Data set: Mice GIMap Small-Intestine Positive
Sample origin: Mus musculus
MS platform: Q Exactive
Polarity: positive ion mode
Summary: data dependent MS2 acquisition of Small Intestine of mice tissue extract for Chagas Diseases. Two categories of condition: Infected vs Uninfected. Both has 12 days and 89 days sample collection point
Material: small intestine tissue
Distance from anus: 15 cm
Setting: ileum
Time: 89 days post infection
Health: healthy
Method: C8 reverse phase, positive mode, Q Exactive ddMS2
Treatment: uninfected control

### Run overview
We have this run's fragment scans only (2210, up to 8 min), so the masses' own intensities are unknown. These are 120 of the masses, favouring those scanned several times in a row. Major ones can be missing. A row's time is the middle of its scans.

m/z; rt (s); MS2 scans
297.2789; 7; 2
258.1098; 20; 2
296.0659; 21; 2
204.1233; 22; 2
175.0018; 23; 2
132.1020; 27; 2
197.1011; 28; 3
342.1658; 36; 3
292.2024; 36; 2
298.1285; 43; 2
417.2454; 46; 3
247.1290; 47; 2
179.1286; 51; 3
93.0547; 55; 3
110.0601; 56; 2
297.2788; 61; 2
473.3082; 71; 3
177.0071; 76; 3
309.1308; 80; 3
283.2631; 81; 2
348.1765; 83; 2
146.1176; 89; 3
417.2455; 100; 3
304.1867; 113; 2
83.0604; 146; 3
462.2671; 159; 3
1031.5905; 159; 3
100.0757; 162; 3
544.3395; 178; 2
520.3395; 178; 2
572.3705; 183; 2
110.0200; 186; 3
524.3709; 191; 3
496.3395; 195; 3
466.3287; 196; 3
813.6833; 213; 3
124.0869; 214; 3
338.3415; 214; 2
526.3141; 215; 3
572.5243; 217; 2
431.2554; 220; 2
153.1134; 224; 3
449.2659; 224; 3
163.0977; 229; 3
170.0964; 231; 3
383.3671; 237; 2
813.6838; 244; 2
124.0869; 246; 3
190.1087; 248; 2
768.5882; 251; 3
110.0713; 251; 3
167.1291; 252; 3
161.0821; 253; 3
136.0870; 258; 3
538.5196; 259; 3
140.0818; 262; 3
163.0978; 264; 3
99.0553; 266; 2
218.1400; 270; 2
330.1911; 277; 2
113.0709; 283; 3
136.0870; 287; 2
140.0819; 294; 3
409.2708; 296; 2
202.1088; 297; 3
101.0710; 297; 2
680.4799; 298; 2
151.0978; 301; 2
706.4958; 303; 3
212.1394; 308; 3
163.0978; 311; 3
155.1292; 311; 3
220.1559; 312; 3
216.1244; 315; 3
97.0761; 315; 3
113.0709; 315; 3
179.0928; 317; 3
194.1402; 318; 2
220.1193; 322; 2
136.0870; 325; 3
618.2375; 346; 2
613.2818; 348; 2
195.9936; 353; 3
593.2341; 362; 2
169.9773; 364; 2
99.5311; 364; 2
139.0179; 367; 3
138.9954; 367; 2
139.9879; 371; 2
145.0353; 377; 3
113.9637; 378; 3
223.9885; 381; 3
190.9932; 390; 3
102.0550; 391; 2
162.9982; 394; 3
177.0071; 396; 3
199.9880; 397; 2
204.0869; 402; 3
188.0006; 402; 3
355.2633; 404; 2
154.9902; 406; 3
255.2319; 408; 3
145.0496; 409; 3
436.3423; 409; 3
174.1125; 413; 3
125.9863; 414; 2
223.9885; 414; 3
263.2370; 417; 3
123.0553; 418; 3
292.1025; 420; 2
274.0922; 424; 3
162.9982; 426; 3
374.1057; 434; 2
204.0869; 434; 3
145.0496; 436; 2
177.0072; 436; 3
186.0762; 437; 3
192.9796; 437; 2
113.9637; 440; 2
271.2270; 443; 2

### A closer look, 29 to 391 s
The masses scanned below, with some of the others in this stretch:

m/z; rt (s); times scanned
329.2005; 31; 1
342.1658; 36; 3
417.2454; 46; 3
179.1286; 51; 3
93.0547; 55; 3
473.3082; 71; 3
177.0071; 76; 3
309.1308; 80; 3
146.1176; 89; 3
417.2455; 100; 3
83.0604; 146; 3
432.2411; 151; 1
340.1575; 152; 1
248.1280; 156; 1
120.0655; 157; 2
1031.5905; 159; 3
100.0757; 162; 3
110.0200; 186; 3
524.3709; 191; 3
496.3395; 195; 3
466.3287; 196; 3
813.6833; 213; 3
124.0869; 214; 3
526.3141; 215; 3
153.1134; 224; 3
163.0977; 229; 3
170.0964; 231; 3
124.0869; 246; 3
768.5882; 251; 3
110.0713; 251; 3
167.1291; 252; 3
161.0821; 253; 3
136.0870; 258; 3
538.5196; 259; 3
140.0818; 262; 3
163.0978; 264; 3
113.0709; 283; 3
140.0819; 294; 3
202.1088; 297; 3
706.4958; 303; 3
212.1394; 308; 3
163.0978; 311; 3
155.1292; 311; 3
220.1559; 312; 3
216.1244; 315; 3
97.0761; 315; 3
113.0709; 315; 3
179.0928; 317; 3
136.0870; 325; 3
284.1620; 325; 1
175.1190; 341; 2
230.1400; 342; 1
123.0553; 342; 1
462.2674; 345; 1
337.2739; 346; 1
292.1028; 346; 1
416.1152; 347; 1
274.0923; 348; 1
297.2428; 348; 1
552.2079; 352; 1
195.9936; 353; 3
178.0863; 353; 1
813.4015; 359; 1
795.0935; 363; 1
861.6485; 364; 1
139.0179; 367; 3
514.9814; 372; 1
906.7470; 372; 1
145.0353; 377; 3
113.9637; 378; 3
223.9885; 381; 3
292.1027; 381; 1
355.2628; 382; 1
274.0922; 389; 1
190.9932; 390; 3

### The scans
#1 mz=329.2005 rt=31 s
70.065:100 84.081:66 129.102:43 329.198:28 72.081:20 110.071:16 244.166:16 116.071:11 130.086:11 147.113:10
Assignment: Low-mass fragments fit 147.113 C6H15N2O2+, 130.086 C6H12NO2+, 129.102 C6H13N2O+, 116.071 C5H10NO2+, 110.071 C5H8N3+, 84.081 C5H10N+, 72.081 C4H10N+, 70.065 C4H8N+. Commonly read as 110.071 (histidine immonium), 84.081 (lysine or pipecolate immonium), 70.065 (proline immonium), though other structures fit.

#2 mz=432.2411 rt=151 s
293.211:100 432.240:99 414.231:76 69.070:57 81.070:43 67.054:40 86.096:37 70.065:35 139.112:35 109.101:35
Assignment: Ion formula probably C21H38NO6S+. This ion alone may not settle the call.
Peak formulas, by exact mass:
  67.054 C5H7+
  69.070 C5H9+
  70.065 C4H8N+
  81.070 C6H9+
  86.096 C5H12N+
  109.101 C8H13+
  139.112 C9H15O+
  293.211 C18H29O3+
  414.231 C21H36NO5S+ loss of H2O
  432.240 precursor

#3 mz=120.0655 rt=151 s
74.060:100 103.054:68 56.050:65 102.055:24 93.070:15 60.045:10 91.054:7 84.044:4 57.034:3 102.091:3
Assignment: Likely formula C4H9NO3 ([M+H]+, ion C4H10NO3+).
Peak formulas, by exact mass:
  56.050 C3H6N+ loss of CH2O2 + H2O
  60.045 C2H6NO+ loss of C2H4O2
  74.060 C3H8NO+ loss of CH2O2
  84.044 C4H6NO+ loss of 2 H2O
  102.055 C4H8NO2+ loss of H2O
Possible structures for C4H9NO3 [M+H]+ (probability):
  43% threonine, CC(O)C(N)C(=O)O
  7% O=C(O)CNCCO
  50% none of these

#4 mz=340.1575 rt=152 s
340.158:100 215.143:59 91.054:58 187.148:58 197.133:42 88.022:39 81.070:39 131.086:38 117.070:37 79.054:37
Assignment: Composition C17H26NO4S+; not identified further.
Peak formulas, by exact mass:
  79.054 C6H7+
  81.070 C6H9+
  88.022 C3H6NS+
  91.054 C7H7+
  117.070 C9H9+
  131.086 C10H11+
  187.148 C14H19+
  197.133 C15H17+
  215.143 C15H19O+
  340.158 precursor

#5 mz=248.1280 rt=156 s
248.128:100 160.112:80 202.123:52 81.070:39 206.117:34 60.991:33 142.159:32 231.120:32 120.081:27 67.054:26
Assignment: Likely formula C14H17NO3 ([M+H]+, ion C14H18NO3+). Likely class: Carboxylic acids and derivatives.
Peak formulas, by exact mass:
  67.054 C5H7+
  81.070 C6H9+
  120.081 C8H10N+
  160.112 C11H14N+ loss of C3H4O3
  202.123 C13H16NO+ loss of CH2O2
  206.117 C12H16NO2+ loss of C2H2O
  248.128 precursor
Possible structures for C14H17NO3 [M+H]+ (probability):
  36% 2-(4-oxopent-2-en-2-ylamino)-3-phenylpropanoic acid, CC(=O)C=C(C)NC(Cc1ccccc1)C(=O)O
  64% none of these

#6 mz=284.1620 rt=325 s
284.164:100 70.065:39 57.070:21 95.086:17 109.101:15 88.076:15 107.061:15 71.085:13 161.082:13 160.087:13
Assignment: Candidate ion formulas, none certain: C11H27NO5P+ 0.43. Low-mass fragments fit 161.082 C8H9N4+, 109.101 C8H13+, 107.061 C6H7N2+, 95.086 C7H11+, 88.076 C4H10NO+, 71.085 C5H11+, 70.065 C4H8N+, 57.070 C4H9+. Commonly read as 70.065 (proline immonium), though other structures fit.

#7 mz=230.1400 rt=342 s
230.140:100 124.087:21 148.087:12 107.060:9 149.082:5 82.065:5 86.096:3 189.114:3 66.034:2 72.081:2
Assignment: Composition C12H16N5+; not identified further.
Peak formulas, by exact mass:
  66.034 C4H4N+
  72.081 C4H10N+
  82.065 C5H8N+
  86.096 C5H12N+
  107.060 C6H7N2+
  124.087 C6H10N3+
  148.087 C8H10N3+ loss of C4H6N2
  149.082 C7H9N4+ loss of C5H7N
  189.114 C10H13N4+ loss of C2H3N
  230.140 precursor

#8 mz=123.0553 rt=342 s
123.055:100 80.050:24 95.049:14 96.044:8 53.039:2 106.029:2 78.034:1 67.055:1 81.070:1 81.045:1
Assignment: Tentative: Nicotinamide (C6H6N2O, [M+H]+), c1ncccc1C(N)=O, or a close isomer.
Peak formulas, by exact mass:
  53.039 C4H5+ loss of C2H2N2O
  78.034 C5H4N+ loss of CH3NO
  80.050 C5H6N+ loss of HNCO
  96.044 C5H6NO+ loss of HCN
  106.029 C6H4NO+ loss of NH3
  123.055 precursor

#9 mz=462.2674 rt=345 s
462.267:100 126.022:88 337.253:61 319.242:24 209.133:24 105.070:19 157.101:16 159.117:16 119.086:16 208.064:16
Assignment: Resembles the [M+H-2H2O]+ spectrum of Taurocholic acid (CC(CCC(=O)NCCS(=O)(=O)O)C1CCC2C3C(O)CC4CC(O)CCC4(C)C3CC(O)C12C, m/z 480.2778); the precursor differs by -H2O. That gives C26H40NO4S+. The formula is firmer than the structure.
Peak formulas, by exact mass:
  105.070 C8H9+
  119.086 C9H11+
  126.022 C2H8NO3S+
  157.101 C12H13+
  159.117 C12H15+
  208.064 C7H14NO4S+
  209.133 C16H17+
  319.242 C24H31+
  337.253 C24H33O+
  462.267 precursor

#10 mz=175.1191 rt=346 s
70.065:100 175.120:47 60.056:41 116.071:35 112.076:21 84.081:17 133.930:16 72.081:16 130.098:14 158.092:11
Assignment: Likely formula C6H14N4O2 ([M+H]+, ion C6H15N4O2+). Likely class: Carboxylic acids and derivatives.
Peak formulas, by exact mass:
  70.065 C4H8N+
  72.081 C4H10N+
  84.081 C5H10N+ loss of CH5N3O2
  116.071 C5H10NO2+ loss of CH5N3
  130.098 C5H12N3O+ loss of CH3NO
  158.092 C6H12N3O2+ loss of NH3
  175.120 precursor
Possible structures for C6H14N4O2 [M+H]+ (probability):
  40% Arginine, NC(N)=NCCCC(N)C(=O)O
  60% none of these

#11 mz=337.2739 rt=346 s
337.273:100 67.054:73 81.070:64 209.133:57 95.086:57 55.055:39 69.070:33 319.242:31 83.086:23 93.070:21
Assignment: Composition C21H37O3+; not identified further.
Peak formulas, by exact mass:
  55.055 C4H7+
  67.054 C5H7+
  69.070 C5H9+
  81.070 C6H9+
  83.086 C6H11+
  93.070 C7H9+
  95.086 C7H11+
  337.273 precursor

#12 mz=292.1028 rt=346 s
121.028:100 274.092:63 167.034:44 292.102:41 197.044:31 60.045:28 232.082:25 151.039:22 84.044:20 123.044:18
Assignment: Composition C11H18NO8+; not identified further.
Peak formulas, by exact mass:
  60.045 C2H6NO+
  84.044 C4H6NO+
  121.028 C7H5O2+
  123.044 C7H7O2+
  151.039 C8H7O3+
  167.034 C8H7O4+
  197.044 C9H9O5+
  232.082 C9H14NO6+ loss of C2H4O2
  274.092 C11H16NO7+ loss of H2O
  292.102 precursor

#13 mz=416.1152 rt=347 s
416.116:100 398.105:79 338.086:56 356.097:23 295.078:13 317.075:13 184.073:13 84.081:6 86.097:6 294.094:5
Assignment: Likely formula C15H23NO11 ([M+Na]+, ion C15H23NNaO11+).
Peak formulas, by exact mass:
  84.081 C5H10N+
  86.097 C5H12N+
  294.094 C12H17NNaO6+
  317.075 C12H15NO9+•
  338.086 C13H17NNaO8+ loss of C2H6O3
  356.097 C15H18NO9+
  398.105 C15H21NNaO10+ loss of H2O
  416.116 precursor
Possible structures for C15H23NO11 [M+Na]+ (probability):
  8% CC(=O)NC1C(O)CC(O)(C(=O)O)OC1C(O)C(COC(C)=O)OC(C)=O
  8% CC(=O)NC1C(O)CC(O)(C(=O)O)OC1C(OC(C)=O)C(O)COC(C)=O
  84% none of these

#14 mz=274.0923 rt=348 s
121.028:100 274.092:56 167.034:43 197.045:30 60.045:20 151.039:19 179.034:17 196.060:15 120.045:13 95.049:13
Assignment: Composition C11H16NO7+; not identified further.
Peak formulas, by exact mass:
  60.045 C2H6NO+
  95.049 C6H7O+
  120.045 C7H6NO+
  121.028 C7H5O2+
  151.039 C8H7O3+
  167.034 C8H7O4+
  179.034 C9H7O4+
  196.060 C9H10NO4+ loss of C2H6O3
  197.045 C9H9O5+ loss of C2H7NO2
  274.092 precursor

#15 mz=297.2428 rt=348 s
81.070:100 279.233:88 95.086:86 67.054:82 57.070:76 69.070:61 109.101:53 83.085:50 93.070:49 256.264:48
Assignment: [M+H]+ of FA 18:2;O, C18H32O3; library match, given at the level the spectrum supports.
Peak formulas, by exact mass:
  57.070 C4H9+
  67.054 C5H7+
  69.070 C5H9+
  81.070 C6H9+
  83.085 C6H11+
  93.070 C7H9+
  95.086 C7H11+
  109.101 C8H13+

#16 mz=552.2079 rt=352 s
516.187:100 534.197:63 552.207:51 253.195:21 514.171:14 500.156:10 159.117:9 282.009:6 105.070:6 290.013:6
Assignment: Precursor ion composition C26H34NO12+; no structure assigned.
Peak formulas, by exact mass:
  105.070 C8H9+
  159.117 C12H15+
  253.195 C19H25+
  282.009 C7H8NO11+
  500.156 C25H26NO10+
  516.187 C26H30NO10+ loss of 2 H2O
  534.197 C26H32NO11+ loss of H2O
  552.207 precursor

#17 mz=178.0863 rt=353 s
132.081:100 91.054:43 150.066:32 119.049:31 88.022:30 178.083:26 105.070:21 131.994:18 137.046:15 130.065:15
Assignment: Composition C10H12NO2+; not identified further.
Peak formulas, by exact mass:
  91.054 C7H7+ loss of C3H5NO2
  105.070 C8H9+ loss of C2H3NO2
  119.049 C8H7O+ loss of C2H5NO
  130.065 C9H8N+ loss of CH4O2
  132.081 C9H10N+ loss of CH2O2

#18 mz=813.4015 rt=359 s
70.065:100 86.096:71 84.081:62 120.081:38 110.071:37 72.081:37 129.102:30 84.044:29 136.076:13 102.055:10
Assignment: Low-mass fragments fit 136.076 C8H10NO+, 129.102 C6H13N2O+, 120.081 C8H10N+, 110.071 C5H8N3+, 102.055 C4H8NO2+, 86.096 C5H12N+, 84.081 C5H10N+, 84.044 C4H6NO+, 72.081 C4H10N+, 70.065 C4H8N+. Commonly read as 120.081 (phenylalanine immonium), 110.071 (histidine immonium), 84.081 (lysine or pipecolate immonium), though other structures fit.

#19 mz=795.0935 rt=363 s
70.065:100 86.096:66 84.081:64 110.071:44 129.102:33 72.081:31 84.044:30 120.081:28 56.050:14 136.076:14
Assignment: Low-mass fragments fit 136.076 C8H10NO+, 129.102 C6H13N2O+, 120.081 C8H10N+, 110.071 C5H8N3+, 86.096 C5H12N+, 84.081 C5H10N+, 84.044 C4H6NO+, 72.081 C4H10N+, 70.065 C4H8N+, 56.050 C3H6N+. Commonly read as 120.081 (phenylalanine immonium), 110.071 (histidine immonium), 86.096 (leucine or isoleucine immonium), though other structures fit.

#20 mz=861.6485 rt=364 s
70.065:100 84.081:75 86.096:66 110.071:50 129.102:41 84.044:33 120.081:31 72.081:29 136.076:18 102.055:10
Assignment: Low-mass fragments fit 136.076 C8H10NO+, 129.102 C6H13N2O+, 120.081 C8H10N+, 110.071 C5H8N3+, 102.055 C4H8NO2+, 86.096 C5H12N+, 84.081 C5H10N+, 84.044 C4H6NO+, 72.081 C4H10N+, 70.065 C4H8N+. Commonly read as 136.076 (tyrosine immonium), 120.081 (phenylalanine immonium), 110.071 (histidine immonium), though other structures fit.

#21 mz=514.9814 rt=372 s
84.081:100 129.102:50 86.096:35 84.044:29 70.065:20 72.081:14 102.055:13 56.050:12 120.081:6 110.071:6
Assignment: Low-mass fragments fit 129.102 C6H13N2O+, 120.081 C8H10N+, 110.071 C5H8N3+, 102.055 C4H8NO2+, 86.096 C5H12N+, 84.081 C5H10N+, 84.044 C4H6NO+, 72.081 C4H10N+, 70.065 C4H8N+, 56.050 C3H6N+. Commonly read as 86.096 (leucine or isoleucine immonium), 84.081 (lysine or pipecolate immonium), 84.044 (glutamate or glutamine fragment), though other structures fit.

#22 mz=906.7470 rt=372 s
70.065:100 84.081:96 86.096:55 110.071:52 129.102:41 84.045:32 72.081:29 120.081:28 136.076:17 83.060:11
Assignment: Low-mass fragments fit 136.076 C8H10NO+, 129.102 C6H13N2O+, 120.081 C8H10N+, 110.071 C5H8N3+, 86.096 C5H12N+, 84.081 C5H10N+, 84.045 C4H6NO+, 83.060 C4H7N2+, 72.081 C4H10N+, 70.065 C4H8N+. Commonly read as 136.076 (tyrosine immonium), 120.081 (phenylalanine immonium), 110.071 (histidine immonium), though other structures fit.

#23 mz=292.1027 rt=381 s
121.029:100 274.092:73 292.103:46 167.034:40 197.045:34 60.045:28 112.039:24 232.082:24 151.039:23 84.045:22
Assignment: Composition C11H18NO8+; not identified further. Likely class: Organooxygen compounds.
Peak formulas, by exact mass:
  60.045 C2H6NO+
  84.045 C4H6NO+
  112.039 C5H6NO2+
  121.029 C7H5O2+
  151.039 C8H7O3+
  167.034 C8H7O4+
  197.045 C9H9O5+
  232.082 C9H14NO6+ loss of C2H4O2
  274.092 C11H16NO7+ loss of H2O
  292.103 precursor

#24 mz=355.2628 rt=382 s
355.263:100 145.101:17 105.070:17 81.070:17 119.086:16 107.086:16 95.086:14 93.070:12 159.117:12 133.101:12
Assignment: Composition C24H35O2+; not identified further.
Peak formulas, by exact mass:
  81.070 C6H9+
  93.070 C7H9+
  95.086 C7H11+
  105.070 C8H9+
  107.086 C8H11+
  119.086 C9H11+
  133.101 C10H13+
  145.101 C11H13+
  159.117 C12H15+
  355.263 precursor

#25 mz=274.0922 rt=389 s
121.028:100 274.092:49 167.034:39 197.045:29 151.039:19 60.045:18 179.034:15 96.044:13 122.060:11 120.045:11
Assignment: Composition C11H16NO7+; not identified further. Likely class: Organooxygen compounds.
Peak formulas, by exact mass:
  60.045 C2H6NO+
  96.044 C5H6NO+
  120.045 C7H6NO+
  121.028 C7H5O2+
  122.060 C7H8NO+
  151.039 C8H7O3+
  167.034 C8H7O4+
  179.034 C9H7O4+
  197.045 C9H9O5+ loss of C2H7NO2
  274.092 precursor

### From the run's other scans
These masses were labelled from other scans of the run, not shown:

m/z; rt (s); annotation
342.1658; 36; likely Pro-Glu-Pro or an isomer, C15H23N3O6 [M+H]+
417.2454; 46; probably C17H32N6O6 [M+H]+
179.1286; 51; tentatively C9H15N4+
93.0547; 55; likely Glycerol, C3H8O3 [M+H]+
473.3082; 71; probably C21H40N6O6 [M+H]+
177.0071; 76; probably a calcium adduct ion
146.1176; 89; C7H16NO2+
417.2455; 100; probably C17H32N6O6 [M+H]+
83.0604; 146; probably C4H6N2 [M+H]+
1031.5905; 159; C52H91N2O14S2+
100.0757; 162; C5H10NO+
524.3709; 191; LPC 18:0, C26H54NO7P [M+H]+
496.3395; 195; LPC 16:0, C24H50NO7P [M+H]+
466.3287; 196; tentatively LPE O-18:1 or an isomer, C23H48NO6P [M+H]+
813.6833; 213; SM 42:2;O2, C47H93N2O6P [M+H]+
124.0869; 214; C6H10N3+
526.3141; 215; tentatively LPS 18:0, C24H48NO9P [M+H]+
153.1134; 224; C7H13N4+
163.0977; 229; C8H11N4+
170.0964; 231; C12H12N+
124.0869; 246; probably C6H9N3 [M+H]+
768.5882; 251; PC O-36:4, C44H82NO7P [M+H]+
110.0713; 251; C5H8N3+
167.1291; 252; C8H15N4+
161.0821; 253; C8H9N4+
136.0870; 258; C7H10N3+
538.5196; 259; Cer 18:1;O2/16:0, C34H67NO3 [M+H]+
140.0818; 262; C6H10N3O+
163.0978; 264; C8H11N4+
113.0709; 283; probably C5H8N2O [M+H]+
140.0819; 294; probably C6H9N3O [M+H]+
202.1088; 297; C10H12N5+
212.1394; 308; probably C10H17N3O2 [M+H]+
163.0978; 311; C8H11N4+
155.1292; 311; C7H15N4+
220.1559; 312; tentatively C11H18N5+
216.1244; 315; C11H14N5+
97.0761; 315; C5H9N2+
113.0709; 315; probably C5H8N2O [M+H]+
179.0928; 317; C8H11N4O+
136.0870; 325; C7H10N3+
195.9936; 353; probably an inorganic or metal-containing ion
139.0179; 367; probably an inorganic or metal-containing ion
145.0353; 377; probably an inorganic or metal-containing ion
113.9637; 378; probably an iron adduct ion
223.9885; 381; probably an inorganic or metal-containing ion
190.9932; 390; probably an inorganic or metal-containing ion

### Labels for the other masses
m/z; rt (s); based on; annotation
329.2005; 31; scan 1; unknown
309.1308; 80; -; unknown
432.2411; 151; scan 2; tentatively C21H38NO6S+
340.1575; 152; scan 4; C17H26NO4S+
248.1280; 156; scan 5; probably C14H17NO3 [M+H]+
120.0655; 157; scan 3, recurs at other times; probably C4H9NO3 [M+H]+ (perhaps background, or a peak's tail)
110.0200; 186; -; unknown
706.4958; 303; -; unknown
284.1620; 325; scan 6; unknown
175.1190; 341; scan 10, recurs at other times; probably C6H14N4O2 [M+H]+ (perhaps background, or a peak's tail)
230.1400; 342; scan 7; C12H16N5+
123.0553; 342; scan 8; tentatively Nicotinamide or an isomer, C6H6N2O [M+H]+
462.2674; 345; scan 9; C26H40NO4S+
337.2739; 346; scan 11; C21H37O3+
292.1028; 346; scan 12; C11H18NO8+
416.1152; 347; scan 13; probably C15H23NO11 [M+Na]+
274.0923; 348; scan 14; C11H16NO7+
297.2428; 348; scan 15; putatively FA 18:2;O, C18H32O3 [M+H]+
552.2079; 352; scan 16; C26H34NO12+
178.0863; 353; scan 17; C10H12NO2+
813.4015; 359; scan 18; unknown
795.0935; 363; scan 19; unknown
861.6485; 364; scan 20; unknown
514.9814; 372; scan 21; unknown
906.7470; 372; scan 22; unknown
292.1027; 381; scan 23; C11H18NO8+
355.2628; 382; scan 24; C24H35O2+
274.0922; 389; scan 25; C11H16NO7+